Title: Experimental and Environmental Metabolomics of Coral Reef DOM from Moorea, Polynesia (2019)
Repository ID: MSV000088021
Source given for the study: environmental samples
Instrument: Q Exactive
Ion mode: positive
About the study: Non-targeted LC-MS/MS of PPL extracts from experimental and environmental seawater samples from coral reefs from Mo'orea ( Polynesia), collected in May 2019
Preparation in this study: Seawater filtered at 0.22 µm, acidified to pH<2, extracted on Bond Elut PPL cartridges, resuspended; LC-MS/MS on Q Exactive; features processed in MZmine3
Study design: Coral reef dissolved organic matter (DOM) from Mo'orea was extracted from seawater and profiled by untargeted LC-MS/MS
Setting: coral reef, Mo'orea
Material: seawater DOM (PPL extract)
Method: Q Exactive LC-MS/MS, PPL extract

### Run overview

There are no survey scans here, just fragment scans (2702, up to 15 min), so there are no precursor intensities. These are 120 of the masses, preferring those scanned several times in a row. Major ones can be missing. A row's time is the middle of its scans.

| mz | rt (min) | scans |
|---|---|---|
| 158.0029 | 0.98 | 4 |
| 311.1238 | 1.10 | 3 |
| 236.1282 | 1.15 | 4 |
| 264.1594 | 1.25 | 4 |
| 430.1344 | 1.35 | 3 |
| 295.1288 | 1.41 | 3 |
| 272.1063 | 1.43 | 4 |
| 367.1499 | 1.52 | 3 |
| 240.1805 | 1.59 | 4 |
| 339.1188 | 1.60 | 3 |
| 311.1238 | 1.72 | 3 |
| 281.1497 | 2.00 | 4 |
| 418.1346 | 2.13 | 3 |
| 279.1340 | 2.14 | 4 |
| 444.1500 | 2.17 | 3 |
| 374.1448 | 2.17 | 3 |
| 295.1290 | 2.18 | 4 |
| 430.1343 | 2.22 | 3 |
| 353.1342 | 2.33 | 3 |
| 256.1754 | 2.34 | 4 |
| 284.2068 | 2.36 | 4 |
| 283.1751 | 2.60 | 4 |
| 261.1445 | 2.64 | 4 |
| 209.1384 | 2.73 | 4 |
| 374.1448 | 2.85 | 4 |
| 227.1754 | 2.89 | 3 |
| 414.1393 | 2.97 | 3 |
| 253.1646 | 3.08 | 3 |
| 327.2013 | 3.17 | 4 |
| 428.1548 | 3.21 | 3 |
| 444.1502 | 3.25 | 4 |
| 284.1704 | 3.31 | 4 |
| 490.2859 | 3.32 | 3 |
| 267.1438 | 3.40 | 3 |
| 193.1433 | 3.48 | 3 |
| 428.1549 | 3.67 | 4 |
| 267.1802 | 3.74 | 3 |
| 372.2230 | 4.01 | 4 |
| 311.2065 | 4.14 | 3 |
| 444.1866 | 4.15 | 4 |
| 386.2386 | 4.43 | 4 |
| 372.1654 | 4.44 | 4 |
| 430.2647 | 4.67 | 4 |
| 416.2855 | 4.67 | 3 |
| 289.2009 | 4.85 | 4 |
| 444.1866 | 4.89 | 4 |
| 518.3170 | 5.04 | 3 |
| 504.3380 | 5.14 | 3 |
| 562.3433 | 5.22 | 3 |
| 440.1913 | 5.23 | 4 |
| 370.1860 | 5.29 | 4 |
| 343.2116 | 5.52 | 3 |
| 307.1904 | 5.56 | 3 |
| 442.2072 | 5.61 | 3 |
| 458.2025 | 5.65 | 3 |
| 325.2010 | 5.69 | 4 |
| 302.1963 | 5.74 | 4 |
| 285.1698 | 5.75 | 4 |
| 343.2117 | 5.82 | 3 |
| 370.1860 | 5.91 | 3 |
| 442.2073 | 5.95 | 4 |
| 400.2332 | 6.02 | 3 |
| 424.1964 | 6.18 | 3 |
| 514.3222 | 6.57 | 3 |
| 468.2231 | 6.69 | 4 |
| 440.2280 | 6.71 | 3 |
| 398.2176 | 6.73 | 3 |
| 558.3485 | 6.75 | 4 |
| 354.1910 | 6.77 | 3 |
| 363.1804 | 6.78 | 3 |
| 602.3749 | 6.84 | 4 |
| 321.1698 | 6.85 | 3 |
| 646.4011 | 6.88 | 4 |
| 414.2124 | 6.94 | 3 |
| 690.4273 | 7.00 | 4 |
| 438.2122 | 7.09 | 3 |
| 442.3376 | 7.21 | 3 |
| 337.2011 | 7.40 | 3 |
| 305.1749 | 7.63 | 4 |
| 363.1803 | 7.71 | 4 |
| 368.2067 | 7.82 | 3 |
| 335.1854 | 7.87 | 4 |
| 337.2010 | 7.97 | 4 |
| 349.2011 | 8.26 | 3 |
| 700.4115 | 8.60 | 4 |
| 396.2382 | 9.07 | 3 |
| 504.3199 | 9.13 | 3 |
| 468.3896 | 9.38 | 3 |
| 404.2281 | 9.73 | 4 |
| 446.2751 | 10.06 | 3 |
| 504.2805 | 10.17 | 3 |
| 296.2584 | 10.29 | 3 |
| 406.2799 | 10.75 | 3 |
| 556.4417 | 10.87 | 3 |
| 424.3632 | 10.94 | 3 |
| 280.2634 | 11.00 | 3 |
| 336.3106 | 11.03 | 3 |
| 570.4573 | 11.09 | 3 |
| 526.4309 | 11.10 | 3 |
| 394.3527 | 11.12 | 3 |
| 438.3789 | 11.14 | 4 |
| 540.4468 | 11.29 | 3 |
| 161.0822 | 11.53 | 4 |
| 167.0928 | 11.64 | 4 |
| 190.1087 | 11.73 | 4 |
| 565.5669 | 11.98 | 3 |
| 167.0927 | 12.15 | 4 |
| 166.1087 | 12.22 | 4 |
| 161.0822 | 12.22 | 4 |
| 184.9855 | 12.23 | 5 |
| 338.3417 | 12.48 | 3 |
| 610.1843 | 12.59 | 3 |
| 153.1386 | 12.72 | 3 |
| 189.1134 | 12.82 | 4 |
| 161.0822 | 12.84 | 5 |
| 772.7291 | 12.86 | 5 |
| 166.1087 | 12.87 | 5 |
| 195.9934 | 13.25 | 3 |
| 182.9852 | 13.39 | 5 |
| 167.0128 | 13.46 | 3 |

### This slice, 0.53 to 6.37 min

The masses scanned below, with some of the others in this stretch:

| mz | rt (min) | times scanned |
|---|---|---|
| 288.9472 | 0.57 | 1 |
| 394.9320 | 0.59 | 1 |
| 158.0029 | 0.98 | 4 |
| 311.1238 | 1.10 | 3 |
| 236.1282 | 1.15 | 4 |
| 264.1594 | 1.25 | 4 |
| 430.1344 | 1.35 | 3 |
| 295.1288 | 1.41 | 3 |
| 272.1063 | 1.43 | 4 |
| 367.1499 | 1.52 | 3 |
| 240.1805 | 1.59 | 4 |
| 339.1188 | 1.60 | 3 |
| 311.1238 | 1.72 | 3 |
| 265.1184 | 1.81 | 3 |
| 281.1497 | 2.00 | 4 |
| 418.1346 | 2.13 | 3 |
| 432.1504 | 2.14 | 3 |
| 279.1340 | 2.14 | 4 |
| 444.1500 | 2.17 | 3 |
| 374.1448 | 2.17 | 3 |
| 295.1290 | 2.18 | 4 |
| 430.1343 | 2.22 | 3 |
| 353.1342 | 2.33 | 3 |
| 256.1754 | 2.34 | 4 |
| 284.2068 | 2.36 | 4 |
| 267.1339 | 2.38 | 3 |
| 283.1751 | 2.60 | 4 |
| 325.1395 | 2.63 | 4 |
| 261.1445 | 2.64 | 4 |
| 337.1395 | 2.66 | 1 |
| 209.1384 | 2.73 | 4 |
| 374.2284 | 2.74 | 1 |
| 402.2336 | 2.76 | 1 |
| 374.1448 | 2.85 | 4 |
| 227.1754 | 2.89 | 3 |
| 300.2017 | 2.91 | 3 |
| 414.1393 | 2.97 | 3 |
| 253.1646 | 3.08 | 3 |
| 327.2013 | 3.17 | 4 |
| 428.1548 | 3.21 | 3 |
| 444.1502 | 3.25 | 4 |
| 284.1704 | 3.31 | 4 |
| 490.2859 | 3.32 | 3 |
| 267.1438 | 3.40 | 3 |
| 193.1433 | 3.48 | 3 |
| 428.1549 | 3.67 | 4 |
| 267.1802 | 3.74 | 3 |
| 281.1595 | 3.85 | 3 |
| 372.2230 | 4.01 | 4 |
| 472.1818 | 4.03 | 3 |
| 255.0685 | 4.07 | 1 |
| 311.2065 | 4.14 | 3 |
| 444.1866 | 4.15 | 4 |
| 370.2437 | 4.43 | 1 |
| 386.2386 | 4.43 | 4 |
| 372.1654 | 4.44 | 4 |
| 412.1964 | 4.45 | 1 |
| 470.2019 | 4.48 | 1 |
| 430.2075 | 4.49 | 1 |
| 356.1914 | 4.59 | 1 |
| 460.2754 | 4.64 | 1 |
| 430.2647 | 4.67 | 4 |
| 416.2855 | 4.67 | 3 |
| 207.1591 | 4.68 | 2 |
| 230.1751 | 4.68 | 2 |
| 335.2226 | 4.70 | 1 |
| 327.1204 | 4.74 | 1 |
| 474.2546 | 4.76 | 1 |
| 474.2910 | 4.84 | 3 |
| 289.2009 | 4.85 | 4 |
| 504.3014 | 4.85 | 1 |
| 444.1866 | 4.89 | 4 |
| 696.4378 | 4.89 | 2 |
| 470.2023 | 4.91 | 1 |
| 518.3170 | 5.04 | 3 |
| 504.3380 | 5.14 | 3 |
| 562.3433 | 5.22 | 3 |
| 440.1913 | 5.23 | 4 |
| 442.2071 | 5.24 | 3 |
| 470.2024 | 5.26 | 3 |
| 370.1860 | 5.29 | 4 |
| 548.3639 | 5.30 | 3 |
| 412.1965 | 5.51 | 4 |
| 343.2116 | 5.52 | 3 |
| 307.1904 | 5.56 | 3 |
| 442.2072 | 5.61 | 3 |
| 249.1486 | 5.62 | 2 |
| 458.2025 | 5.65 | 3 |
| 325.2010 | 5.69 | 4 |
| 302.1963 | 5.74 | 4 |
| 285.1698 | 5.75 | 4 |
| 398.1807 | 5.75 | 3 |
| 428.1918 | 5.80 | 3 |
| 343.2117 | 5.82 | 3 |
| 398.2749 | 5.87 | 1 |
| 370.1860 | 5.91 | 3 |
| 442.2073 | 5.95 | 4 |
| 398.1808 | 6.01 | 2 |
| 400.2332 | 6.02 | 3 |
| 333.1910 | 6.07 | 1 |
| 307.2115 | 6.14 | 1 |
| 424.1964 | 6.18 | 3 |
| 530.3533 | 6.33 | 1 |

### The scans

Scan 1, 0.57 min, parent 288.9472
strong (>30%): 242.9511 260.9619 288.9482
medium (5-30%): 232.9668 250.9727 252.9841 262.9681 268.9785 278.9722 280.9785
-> Likely inorganic or metal-containing ion.

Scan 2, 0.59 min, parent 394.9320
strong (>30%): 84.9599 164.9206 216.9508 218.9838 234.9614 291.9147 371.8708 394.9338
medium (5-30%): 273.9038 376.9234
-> Likely inorganic or metal-containing ion.

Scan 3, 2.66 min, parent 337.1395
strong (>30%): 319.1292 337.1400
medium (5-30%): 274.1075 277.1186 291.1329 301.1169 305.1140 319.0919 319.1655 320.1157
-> Ion C16H21N2O6+, likely [M+H]+ of C16H20N2O6; structure open.
Peak assignments:
- 337.1400 precursor
- 319.1292 C16H19N2O5+
- 305.1140 C15H17N2O5+
- 277.1186 C14H17N2O4+
- 274.1075 C15H16NO4+

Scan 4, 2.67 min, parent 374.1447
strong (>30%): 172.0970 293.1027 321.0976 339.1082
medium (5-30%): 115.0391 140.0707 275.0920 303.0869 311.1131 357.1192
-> Ion formula C16H24NO9+; adduct and structure open.
Peak assignments:
- 357.1192 C16H21O9+
- 339.1082 C16H19O8+
- 321.0976 C16H17O7+
- 311.1131 C15H19O7+
- 303.0869 C16H15O6+
- 293.1027 C15H17O6+
- 275.0920 C15H15O5+
- 172.0970 C8H14NO3+
- 115.0391 C5H7O3+

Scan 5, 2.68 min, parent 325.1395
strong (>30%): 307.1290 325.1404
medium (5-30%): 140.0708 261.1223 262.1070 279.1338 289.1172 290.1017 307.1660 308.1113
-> Ion formula C15H21N2O6+; adduct and structure open.
Peak assignments:
- 325.1404 precursor
- 307.1290 C15H19N2O5+
- 290.1017 C15H16NO5+
- 279.1338 C14H19N2O4+
- 262.1070 C14H16NO4+
- 140.0708 C7H10NO2+

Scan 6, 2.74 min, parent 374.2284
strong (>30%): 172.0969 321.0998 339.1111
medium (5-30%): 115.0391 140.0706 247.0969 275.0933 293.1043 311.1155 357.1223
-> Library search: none. No formula scored well. Low-mass fragments fit 172.0969 C8H14NO3+, 140.0706 C7H10NO2+, 115.0391 C5H7O3+.

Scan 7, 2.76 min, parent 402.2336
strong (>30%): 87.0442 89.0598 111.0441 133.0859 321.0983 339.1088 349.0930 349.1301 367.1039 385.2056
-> Ion formula probably C16H36NO10+. Much of the strong signal is not assigned to this ion.

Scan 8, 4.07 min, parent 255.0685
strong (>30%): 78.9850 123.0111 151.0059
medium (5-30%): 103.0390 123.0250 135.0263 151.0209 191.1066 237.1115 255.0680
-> Ion formula probably C12H15O4S+. Another ion of the same compound would help confirm this.
Peak assignments:
- 255.0680 precursor
- 191.1066 C12H15O2+
- 151.0209 C8H7OS+
- 151.0059 C4H7O4S+
- 135.0263 C8H7S+
- 123.0111 C3H7O3S+
- 103.0390 C4H7O3+
- 78.9850 CH3O2S+

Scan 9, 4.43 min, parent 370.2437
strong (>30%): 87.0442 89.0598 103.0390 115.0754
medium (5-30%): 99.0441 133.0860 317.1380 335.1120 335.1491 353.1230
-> Ion formula probably C16H36NO8+. Another ion of the same compound would help confirm this.
Peak assignments:
- 133.0860 C6H13O3+
- 115.0754 C6H11O2+
- 103.0390 C4H7O3+
- 99.0441 C5H7O2+
- 89.0598 C4H9O2+
- 87.0442 C4H7O2+

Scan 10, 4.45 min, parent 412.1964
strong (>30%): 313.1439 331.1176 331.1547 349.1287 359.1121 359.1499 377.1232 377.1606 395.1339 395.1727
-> Ion C20H30NO8+, likely [M+NH4]+ of C20H26O8; structure open.
Peak assignments:
- 377.1606 C20H25O7+
- 359.1499 C20H23O6+
- 349.1287 C18H21O7+
- 331.1547 C19H23O5+
- 331.1176 C18H19O6+
- 313.1439 C19H21O4+

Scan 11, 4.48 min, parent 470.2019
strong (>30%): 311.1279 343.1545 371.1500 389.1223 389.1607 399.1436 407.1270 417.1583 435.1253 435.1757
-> Ion C22H32NO10+, likely [M+NH4]+ of C22H28O10; structure open.
Peak assignments:
- 399.1436 C22H23O7+
- 389.1607 C21H25O7+
- 389.1223 C20H21O8+
- 371.1500 C21H23O6+
- 343.1545 C20H23O5+
- 311.1279 C19H19O4+

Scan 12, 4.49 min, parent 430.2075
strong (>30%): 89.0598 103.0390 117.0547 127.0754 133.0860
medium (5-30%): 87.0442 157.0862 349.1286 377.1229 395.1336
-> Ion formula probably C20H32NO9+.
Peak assignments:
- 349.1286 C18H21O7+
- 157.0862 C8H13O3+
- 133.0860 C6H13O3+
- 127.0754 C7H11O2+
- 117.0547 C5H9O3+
- 103.0390 C4H7O3+
- 89.0598 C4H9O2+
- 87.0442 C4H7O2+

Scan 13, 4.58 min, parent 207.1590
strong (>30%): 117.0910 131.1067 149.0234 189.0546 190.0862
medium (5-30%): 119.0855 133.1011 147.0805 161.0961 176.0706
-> Ion C10H23O4+, likely [M+H]+ of C10H22O4; structure open.

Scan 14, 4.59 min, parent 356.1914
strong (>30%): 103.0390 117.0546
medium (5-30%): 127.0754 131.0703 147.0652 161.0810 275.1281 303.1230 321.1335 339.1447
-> Ion C14H30NO9+, likely [M+NH4]+ of C14H26O9; structure open.
Possible structures for C14H26O9 [M+NH4]+ (probability):
- COC(=O)COCCOCCOCCOCCOCC(=O)OC: 0.12
- O=C(O)CCOCCOCCOCCOCCOCCC(=O)O: 0.03
- not listed: 0.85
Peak assignments:
- 161.0810 C7H13O4+
- 147.0652 C6H11O4+
- 131.0703 C6H11O3+
- 127.0754 C7H11O2+
- 117.0546 C5H9O3+
- 103.0390 C4H7O3+

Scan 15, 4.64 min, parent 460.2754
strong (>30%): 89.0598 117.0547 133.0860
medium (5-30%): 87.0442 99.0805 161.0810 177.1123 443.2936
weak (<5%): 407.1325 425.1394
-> Likely COC(=O)COCCOCCOCCOCCOCCOCCOCCOCCO (C19H38O11, [M+NH4]+).
Possible structures for C19H38O11 [M+NH4]+ (probability):
- COC(=O)COCCOCCOCCOCCOCCOCCOCCOCCO: 0.72
- O=C(O)CCOCCOCCOCCOCCOCCOCCOCCOCCO: 0.05
- not listed: 0.23
Peak assignments:
- 177.1123 C8H17O4+
- 161.0810 C7H13O4+
- 133.0860 C6H13O3+
- 117.0547 C5H9O3+
- 99.0805 C6H11O+
- 89.0598 C4H9O2+
- 87.0442 C4H7O2+

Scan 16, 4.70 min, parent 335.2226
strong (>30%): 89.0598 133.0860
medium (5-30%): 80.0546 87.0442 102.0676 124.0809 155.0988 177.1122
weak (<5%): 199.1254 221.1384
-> Ion C20H31O4+, likely [M+H]+ of C20H30O4; structure open.
Possible structures for C20H30O4 [M+H]+ (probability):
- Prostaglandin J2, CCCCCC(O)C=CC1C(=O)C=CC1CC=CCCCC(=O)O: 0.28
- not listed: 0.72
Peak assignments:
- 87.0442 C4H7O2+

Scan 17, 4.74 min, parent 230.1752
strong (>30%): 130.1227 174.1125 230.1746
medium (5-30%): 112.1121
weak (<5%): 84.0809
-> Likely Icaridin, CCC(C)OC(=O)N1CCCCC1CCO (C12H23NO3, [M+H]+).
Possible structures for C12H23NO3 [M+H]+ (probability):
- Icaridin, CCC(C)OC(=O)N1CCCCC1CCO: 0.81
- not listed: 0.19
Peak assignments:
- 230.1746 precursor
- 174.1125 C8H16NO3+
- 130.1227 C7H16NO+
- 112.1121 C7H14N+

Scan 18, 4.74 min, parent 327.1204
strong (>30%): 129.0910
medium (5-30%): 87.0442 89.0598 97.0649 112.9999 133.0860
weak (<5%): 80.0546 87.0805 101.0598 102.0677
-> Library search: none. Ranked ion formulas (unconfirmed): C17H20NaO5+ 0.14. Low-mass fragments fit 133.0860 C6H13O3+, 129.0910 C7H13O2+, 97.0649 C6H9O+, 89.0598 C4H9O2+, 87.0442 C4H7O2+.

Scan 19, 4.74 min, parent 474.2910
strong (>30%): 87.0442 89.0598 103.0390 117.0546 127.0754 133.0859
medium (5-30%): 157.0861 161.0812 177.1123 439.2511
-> Ion C20H44NO11+, likely [M+NH4]+ of C20H40O11; structure open. This scan alone may not settle the call.
Peak assignments:
- 177.1123 C8H17O4+
- 161.0812 C7H13O4+
- 157.0861 C8H13O3+
- 133.0859 C6H13O3+
- 127.0754 C7H11O2+
- 117.0546 C5H9O3+
- 103.0390 C4H7O3+
- 89.0598 C4H9O2+
- 87.0442 C4H7O2+

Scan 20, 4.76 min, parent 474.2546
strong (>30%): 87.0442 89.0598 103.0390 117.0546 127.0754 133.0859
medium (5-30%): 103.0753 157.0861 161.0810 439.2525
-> Tentatively COC(=O)COCCOCCOCCOCCOCCOCCOCCOCC(=O)O or a related isomer (C19H36O12, [M+NH4]+).
Possible structures for C19H36O12 [M+NH4]+ (probability):
- COC(=O)COCCOCCOCCOCCOCCOCCOCCOCC(=O)O: 0.21
- not listed: 0.79
Peak assignments:
- 161.0810 C7H13O4+
- 157.0861 C8H13O3+
- 133.0859 C6H13O3+
- 127.0754 C7H11O2+
- 117.0546 C5H9O3+
- 103.0753 C5H11O2+
- 103.0390 C4H7O3+
- 89.0598 C4H9O2+
- 87.0442 C4H7O2+

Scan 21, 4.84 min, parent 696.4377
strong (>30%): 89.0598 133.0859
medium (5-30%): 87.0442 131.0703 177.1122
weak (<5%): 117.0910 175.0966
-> Likely HO-PEG15-OH, OCCOCCOCCOCCOCCOCCOCCOCCOCCOCCOCCOCCOCCOCCOCCO (C30H62O16, [M+NH4]+). Class: Organooxygen compounds.
Possible structures for C30H62O16 [M+NH4]+ (probability):
- HO-PEG15-OH, OCCOCCOCCOCCOCCOCCOCCOCCOCCOCCOCCOCCOCCOCCOCCO: 0.89
- not listed: 0.11
Peak assignments:
- 177.1122 C8H17O4+
- 133.0859 C6H13O3+
- 131.0703 C6H11O3+
- 89.0598 C4H9O2+
- 87.0442 C4H7O2+

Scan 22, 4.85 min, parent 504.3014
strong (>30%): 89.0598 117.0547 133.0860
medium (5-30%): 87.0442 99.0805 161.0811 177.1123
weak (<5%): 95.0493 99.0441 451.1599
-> Likely COC(=O)COCCOCCOCCOCCOCCOCCOCCOCCOCCO (C21H42O12, [M+NH4]+).
Possible structures for C21H42O12 [M+NH4]+ (probability):
- COC(=O)COCCOCCOCCOCCOCCOCCOCCOCCOCCO: 0.76
- not listed: 0.24
Peak assignments:
- 177.1123 C8H17O4+
- 161.0811 C7H13O4+
- 133.0860 C6H13O3+
- 117.0547 C5H9O3+
- 99.0805 C6H11O+
- 89.0598 C4H9O2+
- 87.0442 C4H7O2+

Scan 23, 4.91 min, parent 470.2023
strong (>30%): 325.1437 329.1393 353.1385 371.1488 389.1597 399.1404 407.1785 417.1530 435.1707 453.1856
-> Ion formula C22H32NO10+; adduct and structure open.
Peak assignments:
- 407.1785 C17H29NO10+•
- 389.1597 C21H25O7+
- 371.1488 C21H23O6+
- 353.1385 C21H21O5+
- 329.1393 C19H21O5+
- 325.1437 C20H21O4+

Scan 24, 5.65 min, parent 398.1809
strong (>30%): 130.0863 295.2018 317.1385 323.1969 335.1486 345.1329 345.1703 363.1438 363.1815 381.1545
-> Ion formula C19H28NO8+; adduct and structure open.
Peak assignments:
- 381.1545 C19H25O8+
- 363.1438 C19H23O7+
- 345.1329 C19H21O6+
- 335.1486 C18H23O6+
- 317.1385 C18H21O5+

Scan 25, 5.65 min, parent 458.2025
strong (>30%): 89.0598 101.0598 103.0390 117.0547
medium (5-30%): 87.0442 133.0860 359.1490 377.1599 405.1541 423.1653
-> Ion C21H32NO10+, likely [M+NH4]+ of C21H28O10; structure open.
Peak assignments:
- 423.1653 C21H27O9+
- 405.1541 C21H25O8+
- 377.1599 C20H25O7+
- 359.1490 C20H23O6+
- 133.0860 C6H13O3+
- 117.0547 C5H9O3+
- 103.0390 C4H7O3+
- 101.0598 C5H9O2+
- 89.0598 C4H9O2+
- 87.0442 C4H7O2+

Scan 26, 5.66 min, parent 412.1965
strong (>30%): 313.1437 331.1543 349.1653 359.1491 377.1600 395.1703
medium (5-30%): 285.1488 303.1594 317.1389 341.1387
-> Ion C20H30NO8+, likely [M+NH4]+ of C20H26O8; structure open.
Peak assignments:
- 395.1703 C20H27O8+
- 377.1600 C20H25O7+
- 359.1491 C20H23O6+
- 349.1653 C19H25O6+
- 341.1387 C20H21O5+
- 331.1543 C19H23O5+
- 317.1389 C18H21O5+
- 313.1437 C19H21O4+
- 303.1594 C18H23O4+
- 285.1488 C18H21O3+

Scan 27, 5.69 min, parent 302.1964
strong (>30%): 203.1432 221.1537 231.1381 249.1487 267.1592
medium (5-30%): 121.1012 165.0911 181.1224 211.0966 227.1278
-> Ion C15H28NO5+, likely [M+NH4]+ of C15H24O5; structure open.
Peak assignments:
- 267.1592 C15H23O4+
- 249.1487 C15H21O3+
- 231.1381 C15H19O2+
- 227.1278 C12H19O4+
- 221.1537 C14H21O2+
- 203.1432 C14H19O+
- 181.1224 C11H17O2+
- 165.0911 C10H13O2+
- 121.1012 C9H13+

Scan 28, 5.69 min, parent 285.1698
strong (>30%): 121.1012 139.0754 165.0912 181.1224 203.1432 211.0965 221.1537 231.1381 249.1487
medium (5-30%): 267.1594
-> Comes out with scan 27, and the two masses fit one molecule, C15H24O5, as [M+NH4]+ there and [M+H]+ here. The ion is then C15H25O5+.
Peak assignments:
- 267.1594 C15H23O4+
- 249.1487 C15H21O3+
- 231.1381 C15H19O2+
- 221.1537 C14H21O2+
- 211.0965 C11H15O4+
- 203.1432 C14H19O+
- 181.1224 C11H17O2+
- 165.0912 C10H13O2+
- 139.0754 C8H11O2+
- 121.1012 C9H13+

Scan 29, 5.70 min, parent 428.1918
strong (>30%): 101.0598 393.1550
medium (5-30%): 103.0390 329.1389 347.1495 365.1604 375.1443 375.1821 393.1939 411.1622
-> Ion C20H30NO9+, likely [M+NH4]+ of C20H26O9; structure open.
Peak assignments:
- 393.1550 C20H25O8+
- 375.1443 C20H23O7+
- 365.1604 C19H25O7+
- 347.1495 C19H23O6+
- 329.1389 C19H21O5+
- 103.0390 C4H7O3+
- 101.0598 C5H9O2+

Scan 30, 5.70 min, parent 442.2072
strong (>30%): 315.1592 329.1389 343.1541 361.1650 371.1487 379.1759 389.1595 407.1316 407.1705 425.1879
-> Ion C21H32NO9+, likely [M+NH4]+ of C21H28O9; structure open.
Peak assignments:
- 407.1705 C21H27O8+
- 389.1595 C21H25O7+
- 379.1759 C20H27O7+
- 371.1487 C21H23O6+
- 361.1650 C20H25O6+
- 343.1541 C20H23O5+
- 329.1389 C19H21O5+
- 315.1592 C19H23O4+

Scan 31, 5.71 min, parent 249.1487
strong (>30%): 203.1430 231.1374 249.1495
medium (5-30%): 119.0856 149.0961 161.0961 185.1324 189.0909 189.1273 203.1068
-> Ion formula C15H21O3+; adduct and structure open. Class: Prenol lipids.
Peak assignments:
- 249.1495 precursor
- 231.1374 C15H19O2+
- 203.1430 C14H19O+
- 203.1068 C13H15O2+
- 189.1273 C13H17O+
- 189.0909 C12H13O2+
- 185.1324 C14H17+
- 161.0961 C11H13O+
- 149.0961 C10H13O+
- 119.0856 C9H11+

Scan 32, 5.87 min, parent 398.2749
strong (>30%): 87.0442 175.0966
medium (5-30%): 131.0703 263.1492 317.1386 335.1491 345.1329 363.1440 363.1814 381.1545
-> Ion C18H40NO8+, likely [M+NH4]+ of C18H36O8; structure open.
Peak assignments:
- 175.0966 C8H15O4+
- 131.0703 C6H11O3+
- 87.0442 C4H7O2+

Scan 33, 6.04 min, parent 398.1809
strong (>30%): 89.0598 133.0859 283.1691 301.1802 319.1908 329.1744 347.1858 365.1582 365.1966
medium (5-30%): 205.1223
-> Likely calcium adduct ion: CaC14H31N4O5Na+.

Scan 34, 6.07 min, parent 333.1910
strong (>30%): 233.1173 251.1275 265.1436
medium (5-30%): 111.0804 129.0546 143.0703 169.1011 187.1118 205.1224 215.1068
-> Ion C16H29O7+, likely [M+H]+ of C16H28O7; structure open.
Peak assignments:
- 265.1436 C15H21O4+
- 251.1275 C14H19O4+
- 233.1173 C14H17O3+
- 215.1068 C14H15O2+
- 205.1224 C13H17O2+
- 187.1118 C13H15O+
- 169.1011 C13H13+
- 143.0703 C7H11O3+
- 129.0546 C6H9O3+
- 111.0804 C7H11O+

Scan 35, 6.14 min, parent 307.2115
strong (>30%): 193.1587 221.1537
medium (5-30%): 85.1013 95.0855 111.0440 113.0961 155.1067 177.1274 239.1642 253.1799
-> Ion formula C15H31O6+; adduct and structure open. Another ion of the same compound would help confirm this.
Peak assignments:
- 253.1799 C15H25O3+
- 239.1642 C14H23O3+
- 221.1537 C14H21O2+
- 193.1587 C13H21O+
- 177.1274 C12H17O+
- 155.1067 C9H15O2+
- 113.0961 C7H13O+
- 111.0440 C6H7O2+
- 95.0855 C7H11+
- 85.1013 C6H13+

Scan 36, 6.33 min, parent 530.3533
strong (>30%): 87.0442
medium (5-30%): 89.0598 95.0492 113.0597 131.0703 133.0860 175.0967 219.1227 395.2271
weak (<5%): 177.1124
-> Ion C24H52NO11+, likely [M+NH4]+ of C24H48O11; structure open.
Peak assignments:
- 219.1227 C10H19O5+
- 177.1124 C8H17O4+
- 175.0967 C8H15O4+
- 133.0860 C6H13O3+
- 131.0703 C6H11O3+
- 113.0597 C6H9O2+
- 95.0492 C6H7O+
- 89.0598 C4H9O2+
- 87.0442 C4H7O2+

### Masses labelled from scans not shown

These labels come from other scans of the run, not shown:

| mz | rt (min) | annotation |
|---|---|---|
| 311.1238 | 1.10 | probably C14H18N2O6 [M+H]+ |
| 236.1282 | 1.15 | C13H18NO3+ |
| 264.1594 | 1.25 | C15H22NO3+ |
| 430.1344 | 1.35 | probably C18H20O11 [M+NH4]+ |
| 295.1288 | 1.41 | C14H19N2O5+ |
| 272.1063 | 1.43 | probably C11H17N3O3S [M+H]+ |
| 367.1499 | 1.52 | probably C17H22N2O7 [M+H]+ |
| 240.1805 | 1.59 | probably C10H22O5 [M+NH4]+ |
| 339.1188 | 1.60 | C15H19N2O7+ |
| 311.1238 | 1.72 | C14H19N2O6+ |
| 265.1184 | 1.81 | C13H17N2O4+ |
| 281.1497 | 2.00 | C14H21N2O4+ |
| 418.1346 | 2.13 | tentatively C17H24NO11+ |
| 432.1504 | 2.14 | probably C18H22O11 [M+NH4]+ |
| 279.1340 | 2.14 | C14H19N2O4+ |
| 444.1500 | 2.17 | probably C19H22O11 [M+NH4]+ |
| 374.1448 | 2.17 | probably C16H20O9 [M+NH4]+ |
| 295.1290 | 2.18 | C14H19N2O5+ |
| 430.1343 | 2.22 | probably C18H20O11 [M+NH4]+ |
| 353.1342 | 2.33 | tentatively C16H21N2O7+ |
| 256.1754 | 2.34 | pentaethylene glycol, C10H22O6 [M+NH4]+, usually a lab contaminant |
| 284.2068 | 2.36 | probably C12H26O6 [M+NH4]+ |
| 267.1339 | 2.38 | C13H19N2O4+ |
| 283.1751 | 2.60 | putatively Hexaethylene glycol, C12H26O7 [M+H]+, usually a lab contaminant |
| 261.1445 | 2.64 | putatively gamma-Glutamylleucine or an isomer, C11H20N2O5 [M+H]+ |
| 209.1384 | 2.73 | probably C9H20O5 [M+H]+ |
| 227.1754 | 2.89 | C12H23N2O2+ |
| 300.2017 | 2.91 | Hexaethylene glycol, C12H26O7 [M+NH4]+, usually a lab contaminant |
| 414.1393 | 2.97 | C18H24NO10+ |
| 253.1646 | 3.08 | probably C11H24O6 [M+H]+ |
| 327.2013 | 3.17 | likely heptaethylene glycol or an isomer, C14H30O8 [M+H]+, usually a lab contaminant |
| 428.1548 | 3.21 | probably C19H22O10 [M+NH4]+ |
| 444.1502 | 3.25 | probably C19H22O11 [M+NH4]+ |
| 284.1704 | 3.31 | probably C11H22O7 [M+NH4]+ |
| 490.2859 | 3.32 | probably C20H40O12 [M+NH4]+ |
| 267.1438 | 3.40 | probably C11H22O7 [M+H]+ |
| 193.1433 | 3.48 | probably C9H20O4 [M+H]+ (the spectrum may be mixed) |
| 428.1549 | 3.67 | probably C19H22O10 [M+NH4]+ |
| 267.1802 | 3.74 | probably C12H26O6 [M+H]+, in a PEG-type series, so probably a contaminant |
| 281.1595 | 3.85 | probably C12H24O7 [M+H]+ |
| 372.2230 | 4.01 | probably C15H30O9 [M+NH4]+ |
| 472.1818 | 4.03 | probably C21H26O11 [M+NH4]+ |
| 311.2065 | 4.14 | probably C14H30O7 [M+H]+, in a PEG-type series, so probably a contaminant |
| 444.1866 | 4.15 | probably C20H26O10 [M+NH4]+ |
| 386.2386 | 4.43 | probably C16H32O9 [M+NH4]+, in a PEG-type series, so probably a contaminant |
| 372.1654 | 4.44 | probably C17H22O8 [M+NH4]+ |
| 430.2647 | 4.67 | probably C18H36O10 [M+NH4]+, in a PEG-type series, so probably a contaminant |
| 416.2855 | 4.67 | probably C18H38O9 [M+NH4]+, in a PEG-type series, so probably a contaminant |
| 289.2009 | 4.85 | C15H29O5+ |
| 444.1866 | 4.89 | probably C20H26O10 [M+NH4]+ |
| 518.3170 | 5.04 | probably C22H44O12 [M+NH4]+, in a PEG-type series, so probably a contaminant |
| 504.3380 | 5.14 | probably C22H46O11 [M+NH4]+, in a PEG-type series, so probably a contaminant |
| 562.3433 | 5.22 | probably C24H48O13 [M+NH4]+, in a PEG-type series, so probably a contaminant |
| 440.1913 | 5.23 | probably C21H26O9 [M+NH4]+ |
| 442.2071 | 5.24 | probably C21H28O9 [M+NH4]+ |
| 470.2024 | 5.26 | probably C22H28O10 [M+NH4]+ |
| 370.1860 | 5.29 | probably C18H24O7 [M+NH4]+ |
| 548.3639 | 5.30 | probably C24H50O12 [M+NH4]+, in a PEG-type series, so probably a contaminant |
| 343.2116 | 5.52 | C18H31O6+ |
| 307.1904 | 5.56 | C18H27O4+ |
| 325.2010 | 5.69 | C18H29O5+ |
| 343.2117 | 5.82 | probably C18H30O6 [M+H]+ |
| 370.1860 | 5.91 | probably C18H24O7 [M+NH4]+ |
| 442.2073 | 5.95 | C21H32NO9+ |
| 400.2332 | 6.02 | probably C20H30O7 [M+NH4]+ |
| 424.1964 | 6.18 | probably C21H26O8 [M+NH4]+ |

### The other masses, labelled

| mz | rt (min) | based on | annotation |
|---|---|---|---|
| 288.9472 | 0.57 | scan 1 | probably an inorganic or metal-containing ion |
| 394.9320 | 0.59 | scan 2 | probably an inorganic or metal-containing ion |
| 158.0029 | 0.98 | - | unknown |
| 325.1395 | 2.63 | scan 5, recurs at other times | C15H21N2O6+ (perhaps background, or a peak's tail) |
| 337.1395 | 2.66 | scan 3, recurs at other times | probably C16H20N2O6 [M+H]+ (perhaps background, or a peak's tail) |
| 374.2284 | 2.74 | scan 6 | unknown |
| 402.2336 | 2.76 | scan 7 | tentatively C16H36NO10+ (the spectrum may be mixed) |
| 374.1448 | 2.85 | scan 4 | C16H24NO9+ |
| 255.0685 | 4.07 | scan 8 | tentatively C12H15O4S+ |
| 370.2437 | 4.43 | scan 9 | tentatively C16H36NO8+ |
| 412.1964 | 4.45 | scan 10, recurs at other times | probably C20H26O8 [M+NH4]+ (perhaps background, or a peak's tail) |
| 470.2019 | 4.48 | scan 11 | probably C22H28O10 [M+NH4]+ |
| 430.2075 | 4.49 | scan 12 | tentatively C20H32NO9+ |
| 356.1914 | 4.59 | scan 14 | probably C14H26O9 [M+NH4]+ |
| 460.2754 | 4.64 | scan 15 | likely COC(=O)COCCOCCOCCOCCOCCOCCOCCOCCO, C19H38O11 [M+NH4]+, usually a lab contaminant |
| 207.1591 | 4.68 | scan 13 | probably C10H22O4 [M+H]+ |
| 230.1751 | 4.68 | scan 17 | likely Icaridin, C12H23NO3 [M+H]+ |
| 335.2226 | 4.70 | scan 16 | probably C20H30O4 [M+H]+ |
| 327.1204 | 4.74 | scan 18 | unknown |
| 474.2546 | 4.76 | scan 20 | tentatively COC(=O)COCCOCCOCCOCCOCCOCCOCCOCC(=O)O or an isomer, C19H36O12 [M+NH4]+, usually a lab contaminant |
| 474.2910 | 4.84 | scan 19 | probably C20H40O11 [M+NH4]+, in a PEG-type series, so probably a contaminant |
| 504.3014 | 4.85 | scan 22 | likely COC(=O)COCCOCCOCCOCCOCCOCCOCCOCCOCCO, C21H42O12 [M+NH4]+, usually a lab contaminant |
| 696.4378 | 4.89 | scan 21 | likely HO-PEG15-OH, C30H62O16 [M+NH4]+, usually a lab contaminant |
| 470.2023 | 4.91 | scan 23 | C22H32NO10+ |
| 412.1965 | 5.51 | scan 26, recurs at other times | probably C20H26O8 [M+NH4]+ (perhaps background, or a peak's tail) |
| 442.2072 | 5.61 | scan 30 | probably C21H28O9 [M+NH4]+ |
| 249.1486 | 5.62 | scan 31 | C15H21O3+ |
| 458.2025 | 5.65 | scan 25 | probably C21H28O10 [M+NH4]+ |
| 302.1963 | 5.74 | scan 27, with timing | probably [M+NH4]+ of the molecule that gives 285.1698 (C15H24O5) |
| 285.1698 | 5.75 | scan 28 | probably C15H24O5 [M+H]+ |
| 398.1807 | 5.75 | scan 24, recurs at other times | C19H28NO8+ (perhaps background, or a peak's tail) |
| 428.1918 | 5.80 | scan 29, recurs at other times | probably C20H26O9 [M+NH4]+ (perhaps background, or a peak's tail) |
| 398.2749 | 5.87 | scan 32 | probably C18H36O8 [M+NH4]+, in a PEG-type series, so probably a contaminant |
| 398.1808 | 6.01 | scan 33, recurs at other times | probably a calcium adduct ion (perhaps background, or a peak's tail) |
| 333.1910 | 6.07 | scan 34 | probably C16H28O7 [M+H]+ |
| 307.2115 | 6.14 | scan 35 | probably C15H31O6+ |
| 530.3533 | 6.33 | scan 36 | probably C24H48O11 [M+NH4]+, in a PEG-type series, so probably a contaminant |

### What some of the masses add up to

- At 5.75 min, 2 masses probably come from one molecule, C15H24O5: 285.1698 [M+H]+ and 302.1963 [M+NH4]+.